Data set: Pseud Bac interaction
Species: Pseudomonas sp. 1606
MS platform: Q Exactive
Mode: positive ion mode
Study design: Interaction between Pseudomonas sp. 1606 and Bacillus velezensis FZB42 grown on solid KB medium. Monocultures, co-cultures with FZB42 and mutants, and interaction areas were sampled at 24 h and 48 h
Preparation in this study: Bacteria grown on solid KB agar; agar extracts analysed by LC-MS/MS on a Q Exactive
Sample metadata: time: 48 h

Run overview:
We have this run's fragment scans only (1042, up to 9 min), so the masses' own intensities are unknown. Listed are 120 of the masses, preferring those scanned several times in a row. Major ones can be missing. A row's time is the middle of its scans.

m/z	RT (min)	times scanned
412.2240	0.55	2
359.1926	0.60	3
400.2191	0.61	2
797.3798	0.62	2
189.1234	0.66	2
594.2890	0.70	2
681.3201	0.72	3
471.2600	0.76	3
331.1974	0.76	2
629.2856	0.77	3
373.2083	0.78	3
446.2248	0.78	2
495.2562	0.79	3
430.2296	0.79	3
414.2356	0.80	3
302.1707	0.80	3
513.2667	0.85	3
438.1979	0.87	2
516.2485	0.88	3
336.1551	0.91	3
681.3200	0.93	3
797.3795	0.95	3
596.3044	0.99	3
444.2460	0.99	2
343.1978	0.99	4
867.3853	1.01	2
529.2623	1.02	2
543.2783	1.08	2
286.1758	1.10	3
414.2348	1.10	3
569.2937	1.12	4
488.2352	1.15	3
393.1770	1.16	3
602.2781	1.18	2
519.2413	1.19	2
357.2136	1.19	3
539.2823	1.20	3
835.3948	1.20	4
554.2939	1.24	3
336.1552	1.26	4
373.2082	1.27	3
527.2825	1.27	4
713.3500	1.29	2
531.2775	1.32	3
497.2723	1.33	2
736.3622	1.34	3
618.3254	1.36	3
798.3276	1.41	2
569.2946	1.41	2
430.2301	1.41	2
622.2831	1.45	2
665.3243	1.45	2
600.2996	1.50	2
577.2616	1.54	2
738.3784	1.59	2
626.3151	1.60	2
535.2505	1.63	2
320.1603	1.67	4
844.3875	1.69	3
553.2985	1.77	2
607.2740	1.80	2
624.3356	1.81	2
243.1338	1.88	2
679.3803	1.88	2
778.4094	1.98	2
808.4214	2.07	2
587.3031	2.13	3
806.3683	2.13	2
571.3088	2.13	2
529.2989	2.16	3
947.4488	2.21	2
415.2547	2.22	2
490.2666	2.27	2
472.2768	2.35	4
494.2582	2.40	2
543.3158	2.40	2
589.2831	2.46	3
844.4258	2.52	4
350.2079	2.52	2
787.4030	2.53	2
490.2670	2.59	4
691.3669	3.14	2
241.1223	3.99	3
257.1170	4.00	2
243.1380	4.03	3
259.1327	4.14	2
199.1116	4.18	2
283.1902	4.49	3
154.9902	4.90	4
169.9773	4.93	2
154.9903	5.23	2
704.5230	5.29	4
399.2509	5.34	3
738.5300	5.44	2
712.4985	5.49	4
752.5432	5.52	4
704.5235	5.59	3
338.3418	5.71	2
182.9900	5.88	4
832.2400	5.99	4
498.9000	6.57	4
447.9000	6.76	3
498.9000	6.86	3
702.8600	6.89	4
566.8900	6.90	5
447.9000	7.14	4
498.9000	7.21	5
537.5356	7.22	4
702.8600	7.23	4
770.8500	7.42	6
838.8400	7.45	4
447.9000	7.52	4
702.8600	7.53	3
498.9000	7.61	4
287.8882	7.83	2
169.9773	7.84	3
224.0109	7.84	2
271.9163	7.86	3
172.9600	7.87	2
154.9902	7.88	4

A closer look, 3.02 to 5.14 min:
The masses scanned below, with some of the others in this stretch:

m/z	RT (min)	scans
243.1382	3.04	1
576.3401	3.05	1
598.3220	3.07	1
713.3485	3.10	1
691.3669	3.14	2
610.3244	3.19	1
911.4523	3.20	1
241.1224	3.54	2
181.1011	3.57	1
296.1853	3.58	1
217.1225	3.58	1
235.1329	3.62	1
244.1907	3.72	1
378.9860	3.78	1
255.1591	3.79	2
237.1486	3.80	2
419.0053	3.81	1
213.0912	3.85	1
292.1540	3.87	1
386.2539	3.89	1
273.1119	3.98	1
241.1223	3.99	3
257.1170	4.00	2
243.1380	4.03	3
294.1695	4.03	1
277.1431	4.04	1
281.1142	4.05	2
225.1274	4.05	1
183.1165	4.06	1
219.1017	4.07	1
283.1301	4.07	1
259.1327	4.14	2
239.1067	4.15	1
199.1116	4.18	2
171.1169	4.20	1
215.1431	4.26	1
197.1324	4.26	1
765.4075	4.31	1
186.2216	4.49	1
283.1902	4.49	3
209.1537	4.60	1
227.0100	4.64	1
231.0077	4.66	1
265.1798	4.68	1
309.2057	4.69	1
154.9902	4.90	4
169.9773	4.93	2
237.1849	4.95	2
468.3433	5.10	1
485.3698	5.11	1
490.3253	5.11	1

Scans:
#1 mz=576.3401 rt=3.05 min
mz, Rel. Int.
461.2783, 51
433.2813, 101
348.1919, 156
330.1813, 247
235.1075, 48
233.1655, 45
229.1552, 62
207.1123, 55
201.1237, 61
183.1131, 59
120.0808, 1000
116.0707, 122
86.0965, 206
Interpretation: C29H46N5O7+; most likely C29H45N5O7 as [M+H]+. No structure assigned. Estimated probability 1.00.
Peaks: 433.2813 C23H37N4O4+; 348.1919 C18H26N3O4+; 330.1813 C18H24N3O3+; 235.1075 C12H15N2O3+; 233.1655 C14H21N2O+; 229.1552 C11H21N2O3+; 207.1123 C11H15N2O2+; 201.1237 C9H17N2O3+; 183.1131 C9H15N2O2+; 120.0808 C8H10N+; 116.0707 C5H10NO2+; 86.0965 C5H12N+
Chance of each structure for C29H45N5O7 [M+H]+: CCC(C)C(NC(=O)C(CC(C)C)NC(=O)C(CO)NC(=O)C(N)Cc1ccccc1)C(=O)N1CCCC1C(=O)O (in silico), p=0.06; CCC(C)C(NC(=O)C(N)Cc1ccccc1)C(=O)NC(CO)C(=O)NC(C(=O)N1CCCC1C(=O)O)C(C)CC (in silico), p=0.04; not listed, p=0.90

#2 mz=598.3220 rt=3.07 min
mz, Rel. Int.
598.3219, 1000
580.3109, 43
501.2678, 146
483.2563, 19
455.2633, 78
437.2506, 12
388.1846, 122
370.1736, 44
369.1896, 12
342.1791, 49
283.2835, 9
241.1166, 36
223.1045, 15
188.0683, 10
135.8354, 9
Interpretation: Elutes with scan 1, and together they fit one molecule, C29H45N5O7, as [M+H]+ there and [M+Na]+ here. That would make the ion C29H45N5NaO7+.
Peaks: 598.3219 precursor; 580.3109 C29H43N5NaO6+ (loss of H2O); 501.2678 C24H38N4NaO6+ (loss of C5H7NO); 455.2633 C23H36N4NaO4+; 437.2506 C22H38NaO7+; 388.1846 C18H27N3NaO5+; 342.1791 C17H25N3NaO3+; 241.1166 C9H18N2NaO4+; 188.0683 C9H11NNaO2+

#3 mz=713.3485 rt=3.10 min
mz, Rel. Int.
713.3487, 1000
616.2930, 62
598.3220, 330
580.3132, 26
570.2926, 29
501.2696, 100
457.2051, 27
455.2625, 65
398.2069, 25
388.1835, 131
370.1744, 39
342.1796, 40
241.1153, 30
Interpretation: C33H50N6NaO10+; most likely C33H50N6O10 as [M+Na]+. No structure assigned. Estimated probability 0.99.
Peaks: 713.3487 precursor; 398.2069 C22H28N3O4+; 370.1744 C18H25N3NaO4+; 342.1796 C17H25N3NaO3+

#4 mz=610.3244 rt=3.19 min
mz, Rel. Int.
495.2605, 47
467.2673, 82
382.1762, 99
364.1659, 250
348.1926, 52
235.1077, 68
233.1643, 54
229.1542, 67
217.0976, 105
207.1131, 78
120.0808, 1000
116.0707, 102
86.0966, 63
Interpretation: C32H44N5O7+; most likely C32H43N5O7 as [M+H]+. No structure assigned. Estimated probability 0.99.
Peaks: 495.2605 C27H35N4O5+; 382.1762 C21H24N3O4+; 364.1659 C21H22N3O3+; 348.1926 C18H26N3O4+; 235.1077 C12H15N2O3+; 233.1643 C14H21N2O+; 229.1542 C11H21N2O3+; 217.0976 C12H13N2O2+; 207.1131 C11H15N2O2+; 120.0808 C8H10N+; 116.0707 C5H10NO2+; 86.0966 C5H12N+
Chance of each structure for C32H43N5O7 [M+H]+: CC(C)CC(NC(=O)C(Cc1ccccc1)NC(=O)C(CO)NC(=O)C(N)Cc1ccccc1)C(=O)N1CCCC1C(=O)O (in silico), p=0.14; CCC(C)C(NC(=O)C(Cc1ccccc1)NC(=O)C(CO)NC(=O)C(N)Cc1ccccc1)C(=O)N1CCCC1C(=O)O (in silico), p=0.10; not listed, p=0.76

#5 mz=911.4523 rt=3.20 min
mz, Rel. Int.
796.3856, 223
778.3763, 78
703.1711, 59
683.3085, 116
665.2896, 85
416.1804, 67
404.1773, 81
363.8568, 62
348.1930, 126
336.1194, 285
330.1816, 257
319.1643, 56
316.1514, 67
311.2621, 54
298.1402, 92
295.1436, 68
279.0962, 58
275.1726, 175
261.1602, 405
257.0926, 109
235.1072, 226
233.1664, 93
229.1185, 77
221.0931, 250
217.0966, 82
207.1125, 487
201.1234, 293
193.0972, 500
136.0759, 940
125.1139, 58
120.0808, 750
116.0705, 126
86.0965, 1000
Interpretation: C44H63N8O13+; most likely C44H62N8O13 as [M+H]+. No structure assigned. Estimated probability 0.98.
Peaks: 796.3856 C39H54N7O11+; 778.3763 C39H52N7O10+; 683.3085 C37H47O12+; 665.2896 C28H41N8O11+; 330.1816 C18H24N3O3+; 295.1436 C18H19N2O2+; 275.1726 C12H19N8+; 261.1602 C15H21N2O2+; 257.0926 C14H13N2O3+; 235.1072 C12H15N2O3+; 229.1185 C10H17N2O4+; 221.0931 C11H13N2O3+; 217.0966 C12H13N2O2+; 207.1125 C11H15N2O2+; 201.1234 C9H17N2O3+; 193.0972 C10H13N2O2+; 136.0759 C8H10NO+; 120.0808 C8H10N+; 116.0705 C5H10NO2+; 86.0965 C5H12N+

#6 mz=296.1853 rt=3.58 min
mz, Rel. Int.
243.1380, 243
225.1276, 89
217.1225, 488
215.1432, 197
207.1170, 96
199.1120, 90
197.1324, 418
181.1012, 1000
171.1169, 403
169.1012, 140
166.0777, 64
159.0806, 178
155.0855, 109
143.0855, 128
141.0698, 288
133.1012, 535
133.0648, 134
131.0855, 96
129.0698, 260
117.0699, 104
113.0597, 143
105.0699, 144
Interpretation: Ion formula C16H26NO4+; adduct and structure open. Estimated probability 0.94.
Peaks: 243.1380 C16H19O2+ (loss of 2 H2O + NH3); 225.1276 C16H17O+; 217.1225 C14H17O2+; 215.1432 C15H19O+; 207.1170 C16H15+; 199.1120 C14H15O+; 197.1324 C15H17+; 181.1012 C14H13+; 171.1169 C13H15+; 169.1012 C13H13+; 159.0806 C11H11O+; 155.0855 C12H11+; 143.0855 C11H11+; 141.0698 C11H9+; 133.1012 C10H13+; 133.0648 C9H9O+; 131.0855 C10H11+; 129.0698 C10H9+; 117.0699 C9H9+; 113.0597 C6H9O2+; 105.0699 C8H9+

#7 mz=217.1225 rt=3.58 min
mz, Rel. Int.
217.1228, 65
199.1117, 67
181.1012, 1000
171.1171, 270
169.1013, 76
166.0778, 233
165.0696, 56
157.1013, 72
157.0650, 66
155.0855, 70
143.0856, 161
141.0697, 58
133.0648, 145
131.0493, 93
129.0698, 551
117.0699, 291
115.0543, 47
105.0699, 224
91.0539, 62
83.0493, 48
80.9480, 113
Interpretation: Ion formula C14H17O2+; adduct and structure open. Estimated probability 1.00.
Peaks: 217.1228 precursor; 199.1117 C14H15O+ (loss of H2O); 181.1012 C14H13+ (loss of 2 H2O); 171.1171 C13H15+ (loss of CH2O2); 169.1013 C13H13+ (loss of CH4O2); 166.0778 C13H10+•; 165.0696 C13H9+; 157.1013 C12H13+ (loss of C2H4O2); 157.0650 C11H9O+ (loss of C3H8O); 155.0855 C12H11+ (loss of C2H6O2); 143.0856 C11H11+ (loss of C3H6O2); 141.0697 C11H9+ (loss of C3H8O2); 133.0648 C9H9O+ (loss of C5H8O); 131.0493 C9H7O+ (loss of C5H10O); 129.0698 C10H9+ (loss of C4H8O2); 117.0699 C9H9+; 115.0543 C9H7+; 105.0699 C8H9+; 91.0539 C7H7+; 83.0493 C5H7O+

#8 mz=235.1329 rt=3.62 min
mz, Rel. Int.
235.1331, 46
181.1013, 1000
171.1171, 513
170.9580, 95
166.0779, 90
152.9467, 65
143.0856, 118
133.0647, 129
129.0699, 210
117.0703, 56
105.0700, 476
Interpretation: Ion formula C14H19O3+; adduct and structure open. Estimated probability 1.00.
Peaks: 235.1331 precursor; 181.1013 C14H13+ (loss of 3 H2O); 171.1171 C13H15+ (loss of CH2O2 + H2O); 143.0856 C11H11+ (loss of C3H8O3); 133.0647 C9H9O+; 129.0699 C10H9+; 117.0703 C9H9+; 105.0700 C8H9+

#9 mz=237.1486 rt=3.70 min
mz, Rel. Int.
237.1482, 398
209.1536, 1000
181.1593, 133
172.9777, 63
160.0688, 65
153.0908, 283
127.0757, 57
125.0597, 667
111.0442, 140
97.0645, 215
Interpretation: Ion formula C14H21O3+; adduct and structure open. Estimated probability 1.00.
Peaks: 237.1482 precursor; 209.1536 C13H21O2+ (loss of CO); 181.1593 C12H21O+ (loss of C2O2); 153.0908 C9H13O2+ (loss of C5H8O); 127.0757 C7H11O2+; 125.0597 C7H9O2+; 111.0442 C6H7O2+; 97.0645 C6H9O+

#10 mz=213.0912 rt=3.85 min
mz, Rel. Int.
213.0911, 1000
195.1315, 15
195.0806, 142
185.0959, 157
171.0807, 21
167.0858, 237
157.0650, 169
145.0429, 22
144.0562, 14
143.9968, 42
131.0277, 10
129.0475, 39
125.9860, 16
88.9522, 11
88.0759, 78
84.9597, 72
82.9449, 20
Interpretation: Ion formula C14H13O2+; adduct and structure open. Estimated probability 1.00.
Peaks: 213.0911 precursor; 195.0806 C14H11O+ (loss of H2O); 185.0959 C13H13O+ (loss of CO); 171.0807 C12H11O+ (loss of C2H2O); 167.0858 C13H11+ (loss of CH2O2); 157.0650 C11H9O+ (loss of C3H4O)

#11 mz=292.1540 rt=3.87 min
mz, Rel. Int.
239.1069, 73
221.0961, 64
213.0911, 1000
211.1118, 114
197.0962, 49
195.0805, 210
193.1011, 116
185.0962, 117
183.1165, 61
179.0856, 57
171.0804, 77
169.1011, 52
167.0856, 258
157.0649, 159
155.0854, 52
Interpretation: C16H22NO4+; most likely C16H18O4 as [M+NH4]+. No structure assigned. Estimated probability 0.93.
Peaks: 239.1069 C16H15O2+ (loss of 2 H2O + NH3); 221.0961 C16H13O+; 213.0911 C14H13O2+; 211.1118 C15H15O+; 197.0962 C14H13O+; 195.0805 C14H11O+; 193.1011 C15H13+; 185.0962 C13H13O+; 183.1165 C14H15+; 179.0856 C14H11+; 171.0804 C12H11O+; 169.1011 C13H13+; 167.0856 C13H11+; 157.0649 C11H9O+; 155.0854 C12H11+

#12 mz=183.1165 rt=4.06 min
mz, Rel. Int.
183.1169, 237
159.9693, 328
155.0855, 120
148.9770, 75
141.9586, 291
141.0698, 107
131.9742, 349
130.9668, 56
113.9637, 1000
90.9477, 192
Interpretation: Ion formula C14H15+; adduct and structure open. Possibly formed in the source. Some main peaks are unassigned, so the spectrum may be mixed.

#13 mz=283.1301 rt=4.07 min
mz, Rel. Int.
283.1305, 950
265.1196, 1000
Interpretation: C14H15N6O+; most likely C14H14N6O as [M+H]+. No structure assigned. Estimated probability 0.75.
Peaks: 283.1305 precursor; 265.1196 C14H13N6+ (loss of H2O)

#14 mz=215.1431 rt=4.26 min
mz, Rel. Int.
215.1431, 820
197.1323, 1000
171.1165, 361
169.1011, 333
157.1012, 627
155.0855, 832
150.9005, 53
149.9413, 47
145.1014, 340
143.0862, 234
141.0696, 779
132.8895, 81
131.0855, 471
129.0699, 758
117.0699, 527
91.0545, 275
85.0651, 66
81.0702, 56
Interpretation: Ion formula C15H19O+; adduct and structure open. Estimated probability 1.00.
Peaks: 215.1431 precursor; 197.1323 C15H17+ (loss of H2O); 171.1165 C13H15+ (loss of C2H4O); 169.1011 C13H13+ (loss of C2H6O); 157.1012 C12H13+ (loss of C3H6O); 155.0855 C12H11+ (loss of C3H8O); 145.1014 C11H13+ (loss of C4H6O); 143.0862 C11H11+ (loss of C4H8O); 141.0696 C11H9+ (loss of C4H10O); 131.0855 C10H11+ (loss of C5H8O); 129.0699 C10H9+ (loss of C5H10O); 117.0699 C9H9+ (loss of C6H10O); 91.0545 C7H7+; 85.0651 C5H9O+; 81.0702 C6H9+

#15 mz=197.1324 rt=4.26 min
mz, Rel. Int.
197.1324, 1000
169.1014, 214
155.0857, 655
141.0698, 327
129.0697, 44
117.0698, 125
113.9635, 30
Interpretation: Ion formula C15H17+; adduct and structure open. Estimated probability 1.00.
Peaks: 197.1324 precursor; 169.1014 C13H13+ (loss of C2H4); 155.0857 C12H11+ (loss of C3H6); 141.0698 C11H9+ (loss of C4H8); 129.0697 C10H9+ (loss of C5H8); 117.0698 C9H9+ (loss of C6H8)

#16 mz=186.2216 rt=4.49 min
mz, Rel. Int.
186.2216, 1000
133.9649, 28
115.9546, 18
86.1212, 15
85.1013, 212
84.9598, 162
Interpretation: Ion formula C12H28N+; adduct and structure open. Estimated probability 0.99.
Peaks: 186.2216 precursor; 85.1013 C6H13+

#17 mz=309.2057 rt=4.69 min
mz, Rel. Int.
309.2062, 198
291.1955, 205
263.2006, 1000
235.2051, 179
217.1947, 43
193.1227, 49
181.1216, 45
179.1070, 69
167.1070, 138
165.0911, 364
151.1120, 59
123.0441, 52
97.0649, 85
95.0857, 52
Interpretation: Best ion formula, uncertain: C18H29O4+. Estimated probability 0.88.
Peaks: 309.2062 precursor; 291.1955 C18H27O3+ (loss of H2O); 263.2006 C17H27O2+ (loss of CH2O2); 235.2051 C16H27O+ (loss of C2H2O3); 217.1947 C16H25+ (loss of C2H4O4); 193.1227 C12H17O2+; 181.1216 C11H17O2+; 179.1070 C11H15O2+; 167.1070 C10H15O2+; 165.0911 C10H13O2+; 151.1120 C10H15O+; 123.0441 C7H7O2+; 97.0649 C6H9O+; 95.0857 C7H11+

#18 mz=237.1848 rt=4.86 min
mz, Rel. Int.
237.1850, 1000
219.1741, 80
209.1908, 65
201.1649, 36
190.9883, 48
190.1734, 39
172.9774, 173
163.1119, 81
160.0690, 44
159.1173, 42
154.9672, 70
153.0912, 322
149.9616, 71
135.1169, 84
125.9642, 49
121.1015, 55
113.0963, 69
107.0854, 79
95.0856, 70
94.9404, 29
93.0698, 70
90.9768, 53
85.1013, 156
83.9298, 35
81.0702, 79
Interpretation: Ion formula C15H25O2+; adduct and structure open. Estimated probability 1.00.
Peaks: 237.1850 precursor; 219.1741 C15H23O+ (loss of H2O); 209.1908 C14H25O+ (loss of CO); 163.1119 C11H15O+ (loss of C4H10O); 159.1173 C12H15+; 153.0912 C9H13O2+ (loss of C6H12); 135.1169 C10H15+; 121.1015 C9H13+; 113.0963 C7H13O+; 107.0854 C8H11+; 95.0856 C7H11+; 93.0698 C7H9+; 85.1013 C6H13+; 81.0702 C6H9+

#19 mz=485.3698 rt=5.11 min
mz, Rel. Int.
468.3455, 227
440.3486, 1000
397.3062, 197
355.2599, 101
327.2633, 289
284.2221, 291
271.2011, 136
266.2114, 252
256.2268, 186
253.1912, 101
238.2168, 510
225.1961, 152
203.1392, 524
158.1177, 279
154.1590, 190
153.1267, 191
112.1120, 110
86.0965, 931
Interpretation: Ion formula C25H49N4O5+; adduct and structure open. Estimated probability 1.00. Class: Peptidomimetics.
Peaks: 440.3486 C24H46N3O4+ (loss of CH3NO); 397.3062 C22H41N2O4+ (loss of C3H8N2O); 355.2599 C19H35N2O4+; 327.2633 C18H35N2O3+; 284.2221 C16H30NO3+; 271.2011 C14H27N2O3+; 266.2114 C16H28NO2+; 256.2268 C15H30NO2+; 253.1912 C14H25N2O2+; 238.2168 C15H28NO+; 225.1961 C13H25N2O+; 203.1392 C9H19N2O3+; 158.1177 C8H16NO2+; 154.1590 C10H20N+; 153.1267 C10H17O+; 112.1120 C7H14N+; 86.0965 C5H12N+

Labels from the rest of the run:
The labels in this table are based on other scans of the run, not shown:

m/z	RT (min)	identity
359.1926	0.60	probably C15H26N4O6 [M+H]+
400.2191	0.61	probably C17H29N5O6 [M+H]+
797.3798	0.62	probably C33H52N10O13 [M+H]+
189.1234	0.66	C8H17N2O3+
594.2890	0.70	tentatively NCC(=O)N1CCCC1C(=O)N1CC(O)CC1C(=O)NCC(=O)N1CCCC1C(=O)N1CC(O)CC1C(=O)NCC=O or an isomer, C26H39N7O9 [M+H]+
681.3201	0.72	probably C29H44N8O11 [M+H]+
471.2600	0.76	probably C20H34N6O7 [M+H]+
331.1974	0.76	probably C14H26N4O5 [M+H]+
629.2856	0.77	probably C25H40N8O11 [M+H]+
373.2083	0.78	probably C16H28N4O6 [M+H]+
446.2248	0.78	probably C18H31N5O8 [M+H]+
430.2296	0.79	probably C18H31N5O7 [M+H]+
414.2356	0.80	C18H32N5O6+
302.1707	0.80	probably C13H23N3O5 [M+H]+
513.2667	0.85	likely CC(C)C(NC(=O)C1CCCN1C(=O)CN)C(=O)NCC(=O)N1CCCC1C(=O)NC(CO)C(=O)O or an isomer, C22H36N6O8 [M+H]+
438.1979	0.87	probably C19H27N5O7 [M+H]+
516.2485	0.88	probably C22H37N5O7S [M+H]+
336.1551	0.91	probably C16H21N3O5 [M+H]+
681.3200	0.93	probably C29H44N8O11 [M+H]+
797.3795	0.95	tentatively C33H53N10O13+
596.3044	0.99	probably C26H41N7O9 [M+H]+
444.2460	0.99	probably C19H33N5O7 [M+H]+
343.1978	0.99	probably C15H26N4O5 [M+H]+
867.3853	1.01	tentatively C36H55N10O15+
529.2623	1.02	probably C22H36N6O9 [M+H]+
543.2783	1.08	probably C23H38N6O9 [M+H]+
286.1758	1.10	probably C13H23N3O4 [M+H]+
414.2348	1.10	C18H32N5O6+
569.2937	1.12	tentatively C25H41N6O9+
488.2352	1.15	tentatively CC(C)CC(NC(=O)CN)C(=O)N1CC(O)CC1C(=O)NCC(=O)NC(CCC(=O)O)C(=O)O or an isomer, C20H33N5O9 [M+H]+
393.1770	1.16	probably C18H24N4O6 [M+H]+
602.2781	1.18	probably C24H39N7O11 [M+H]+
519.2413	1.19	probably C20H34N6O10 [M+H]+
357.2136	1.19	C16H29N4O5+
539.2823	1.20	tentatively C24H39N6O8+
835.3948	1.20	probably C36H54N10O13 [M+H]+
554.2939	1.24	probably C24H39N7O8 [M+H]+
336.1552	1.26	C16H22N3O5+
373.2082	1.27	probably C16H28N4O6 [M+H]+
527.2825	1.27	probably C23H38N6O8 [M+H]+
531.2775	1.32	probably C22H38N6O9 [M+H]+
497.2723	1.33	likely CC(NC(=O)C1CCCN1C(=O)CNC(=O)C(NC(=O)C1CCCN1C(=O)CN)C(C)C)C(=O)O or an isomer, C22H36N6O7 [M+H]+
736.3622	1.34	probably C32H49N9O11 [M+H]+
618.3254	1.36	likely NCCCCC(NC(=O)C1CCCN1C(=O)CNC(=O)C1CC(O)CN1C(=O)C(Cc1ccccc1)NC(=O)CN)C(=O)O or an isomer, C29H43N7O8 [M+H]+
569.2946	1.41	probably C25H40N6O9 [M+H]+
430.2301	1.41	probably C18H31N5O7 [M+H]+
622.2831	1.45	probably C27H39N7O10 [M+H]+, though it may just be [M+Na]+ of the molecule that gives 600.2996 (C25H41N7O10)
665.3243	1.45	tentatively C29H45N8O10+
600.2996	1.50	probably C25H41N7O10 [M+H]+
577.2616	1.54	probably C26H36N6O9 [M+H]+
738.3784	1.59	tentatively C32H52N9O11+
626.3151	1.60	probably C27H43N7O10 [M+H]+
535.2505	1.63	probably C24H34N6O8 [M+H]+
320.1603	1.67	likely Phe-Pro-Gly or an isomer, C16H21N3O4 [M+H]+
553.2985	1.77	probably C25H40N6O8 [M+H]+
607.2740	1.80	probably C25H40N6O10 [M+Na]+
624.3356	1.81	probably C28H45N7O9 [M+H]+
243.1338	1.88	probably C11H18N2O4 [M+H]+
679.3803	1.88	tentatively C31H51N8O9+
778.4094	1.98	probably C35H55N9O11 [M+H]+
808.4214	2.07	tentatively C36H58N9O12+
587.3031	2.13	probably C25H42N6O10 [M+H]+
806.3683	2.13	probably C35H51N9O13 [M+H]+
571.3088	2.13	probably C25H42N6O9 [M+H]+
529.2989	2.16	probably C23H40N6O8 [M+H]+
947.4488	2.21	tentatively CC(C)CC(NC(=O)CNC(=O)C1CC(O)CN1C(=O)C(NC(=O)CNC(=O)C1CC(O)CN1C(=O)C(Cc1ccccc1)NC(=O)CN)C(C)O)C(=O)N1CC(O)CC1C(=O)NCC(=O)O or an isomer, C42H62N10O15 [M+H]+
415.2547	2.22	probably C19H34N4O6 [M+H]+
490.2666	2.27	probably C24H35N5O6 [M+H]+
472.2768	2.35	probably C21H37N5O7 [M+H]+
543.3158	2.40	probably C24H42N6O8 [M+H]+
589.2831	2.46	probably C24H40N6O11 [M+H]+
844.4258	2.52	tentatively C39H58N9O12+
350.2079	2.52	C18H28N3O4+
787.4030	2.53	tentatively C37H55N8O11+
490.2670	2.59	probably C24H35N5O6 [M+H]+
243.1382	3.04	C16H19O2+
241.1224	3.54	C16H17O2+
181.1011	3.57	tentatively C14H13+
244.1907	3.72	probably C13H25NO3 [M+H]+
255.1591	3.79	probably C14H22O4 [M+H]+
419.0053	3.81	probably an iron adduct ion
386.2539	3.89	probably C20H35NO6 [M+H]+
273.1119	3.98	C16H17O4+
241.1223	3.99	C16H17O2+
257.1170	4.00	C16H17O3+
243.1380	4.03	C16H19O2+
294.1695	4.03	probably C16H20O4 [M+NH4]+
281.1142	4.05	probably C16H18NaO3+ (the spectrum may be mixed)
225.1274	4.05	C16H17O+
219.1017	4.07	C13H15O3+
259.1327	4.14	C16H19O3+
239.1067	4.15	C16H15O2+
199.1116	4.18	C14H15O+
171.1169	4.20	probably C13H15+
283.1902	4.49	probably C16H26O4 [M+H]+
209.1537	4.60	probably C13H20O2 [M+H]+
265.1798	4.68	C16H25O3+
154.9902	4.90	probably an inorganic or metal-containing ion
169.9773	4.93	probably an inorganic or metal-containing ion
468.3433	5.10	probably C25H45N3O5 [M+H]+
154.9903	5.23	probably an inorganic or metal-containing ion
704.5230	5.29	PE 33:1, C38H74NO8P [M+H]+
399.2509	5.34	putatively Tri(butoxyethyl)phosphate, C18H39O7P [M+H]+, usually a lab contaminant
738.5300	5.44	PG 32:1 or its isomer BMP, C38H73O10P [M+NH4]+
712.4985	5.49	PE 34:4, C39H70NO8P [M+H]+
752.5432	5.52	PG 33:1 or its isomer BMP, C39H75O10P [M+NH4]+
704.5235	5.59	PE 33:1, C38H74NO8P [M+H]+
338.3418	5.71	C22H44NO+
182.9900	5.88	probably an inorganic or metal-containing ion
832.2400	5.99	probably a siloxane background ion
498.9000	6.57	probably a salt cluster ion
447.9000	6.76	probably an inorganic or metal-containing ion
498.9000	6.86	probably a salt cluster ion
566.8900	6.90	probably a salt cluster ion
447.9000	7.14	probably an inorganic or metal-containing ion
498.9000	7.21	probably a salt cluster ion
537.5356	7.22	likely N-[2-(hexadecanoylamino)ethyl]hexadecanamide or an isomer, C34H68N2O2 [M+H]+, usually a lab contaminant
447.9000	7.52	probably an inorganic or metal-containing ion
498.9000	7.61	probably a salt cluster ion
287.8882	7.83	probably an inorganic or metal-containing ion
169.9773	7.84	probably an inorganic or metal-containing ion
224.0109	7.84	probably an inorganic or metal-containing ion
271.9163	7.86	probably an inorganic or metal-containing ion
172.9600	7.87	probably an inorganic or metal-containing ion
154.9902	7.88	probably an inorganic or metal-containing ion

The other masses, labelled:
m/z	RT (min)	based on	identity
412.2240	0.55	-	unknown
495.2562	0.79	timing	probably [M+H-H2O]+ of the molecule that gives 513.2667 (C22H36N6O8)
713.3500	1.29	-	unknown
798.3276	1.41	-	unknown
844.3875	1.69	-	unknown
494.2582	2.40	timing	probably [M+Na]+ of the molecule that gives 472.2768 (C21H37N5O7)
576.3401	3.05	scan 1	probably C29H45N5O7 [M+H]+
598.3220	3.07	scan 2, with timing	probably [M+Na]+ of the molecule that gives 576.3401 (C29H45N5O7)
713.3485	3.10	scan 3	probably C33H50N6O10 [M+Na]+
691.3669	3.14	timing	probably [M+H]+ of the molecule that gives 713.3485 (C33H50N6O10)
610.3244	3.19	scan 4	probably C32H43N5O7 [M+H]+
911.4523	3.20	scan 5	probably C44H62N8O13 [M+H]+
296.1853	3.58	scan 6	C16H26NO4+
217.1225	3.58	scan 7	C14H17O2+
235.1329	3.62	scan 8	C14H19O3+
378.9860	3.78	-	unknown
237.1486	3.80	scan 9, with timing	probably [M+H-H2O]+ of the molecule that gives 255.1591 (C14H22O4)
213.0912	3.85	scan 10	C14H13O2+
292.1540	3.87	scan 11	probably C16H18O4 [M+NH4]+
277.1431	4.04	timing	probably [M+H]+ of the molecule that gives 294.1695 (C16H20O4)
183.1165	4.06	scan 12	probably C14H15+ (the spectrum may be mixed)
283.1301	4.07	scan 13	probably C14H14N6O [M+H]+
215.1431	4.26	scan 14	C15H19O+
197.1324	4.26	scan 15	C15H17+
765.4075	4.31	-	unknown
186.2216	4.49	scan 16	C12H28N+
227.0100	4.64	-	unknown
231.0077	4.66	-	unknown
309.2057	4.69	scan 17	tentatively C18H29O4+
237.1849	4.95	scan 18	C15H25O2+
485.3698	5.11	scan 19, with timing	probably [M+NH4]+ of the molecule that gives 468.3433 (C25H45N3O5)
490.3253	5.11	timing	probably [M+Na]+ of the molecule that gives 468.3433 (C25H45N3O5)
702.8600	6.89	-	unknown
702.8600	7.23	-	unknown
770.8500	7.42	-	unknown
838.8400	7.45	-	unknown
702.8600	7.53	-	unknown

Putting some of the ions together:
- At 0.85 min, 2 masses probably come from one molecule, likely CC(C)C(NC(=O)C1CCCN1C(=O)CN)C(=O)NCC(=O)N1CCCC1C(=O)NC(CO)C(=O)O or an isomer (C22H36N6O8): 513.2667 [M+H]+ and 495.2562 [M+H-H2O]+.
- At 2.35 min, 2 masses probably come from one molecule, C21H37N5O7: 472.2768 [M+H]+ and 494.2582 [M+Na]+.
- At 3.05 min, 2 masses probably come from one molecule, C29H45N5O7: 576.3401 [M+H]+ and 598.3220 [M+Na]+.
- At 3.10 min, 2 masses probably come from one molecule, C33H50N6O10: 713.3485 [M+Na]+ and 691.3669 [M+H]+.
- At 3.79 min, 2 masses probably come from one molecule, C14H22O4: 255.1591 [M+H]+ and 237.1486 [M+H-H2O]+.
- At 4.03 min, 2 masses probably come from one molecule, C16H20O4: 294.1695 [M+NH4]+ and 277.1431 [M+H]+.
- At 5.10 min, 3 masses probably come from one molecule, C25H45N3O5: 468.3433 [M+H]+, 490.3253 [M+Na]+ and 485.3698 [M+NH4]+.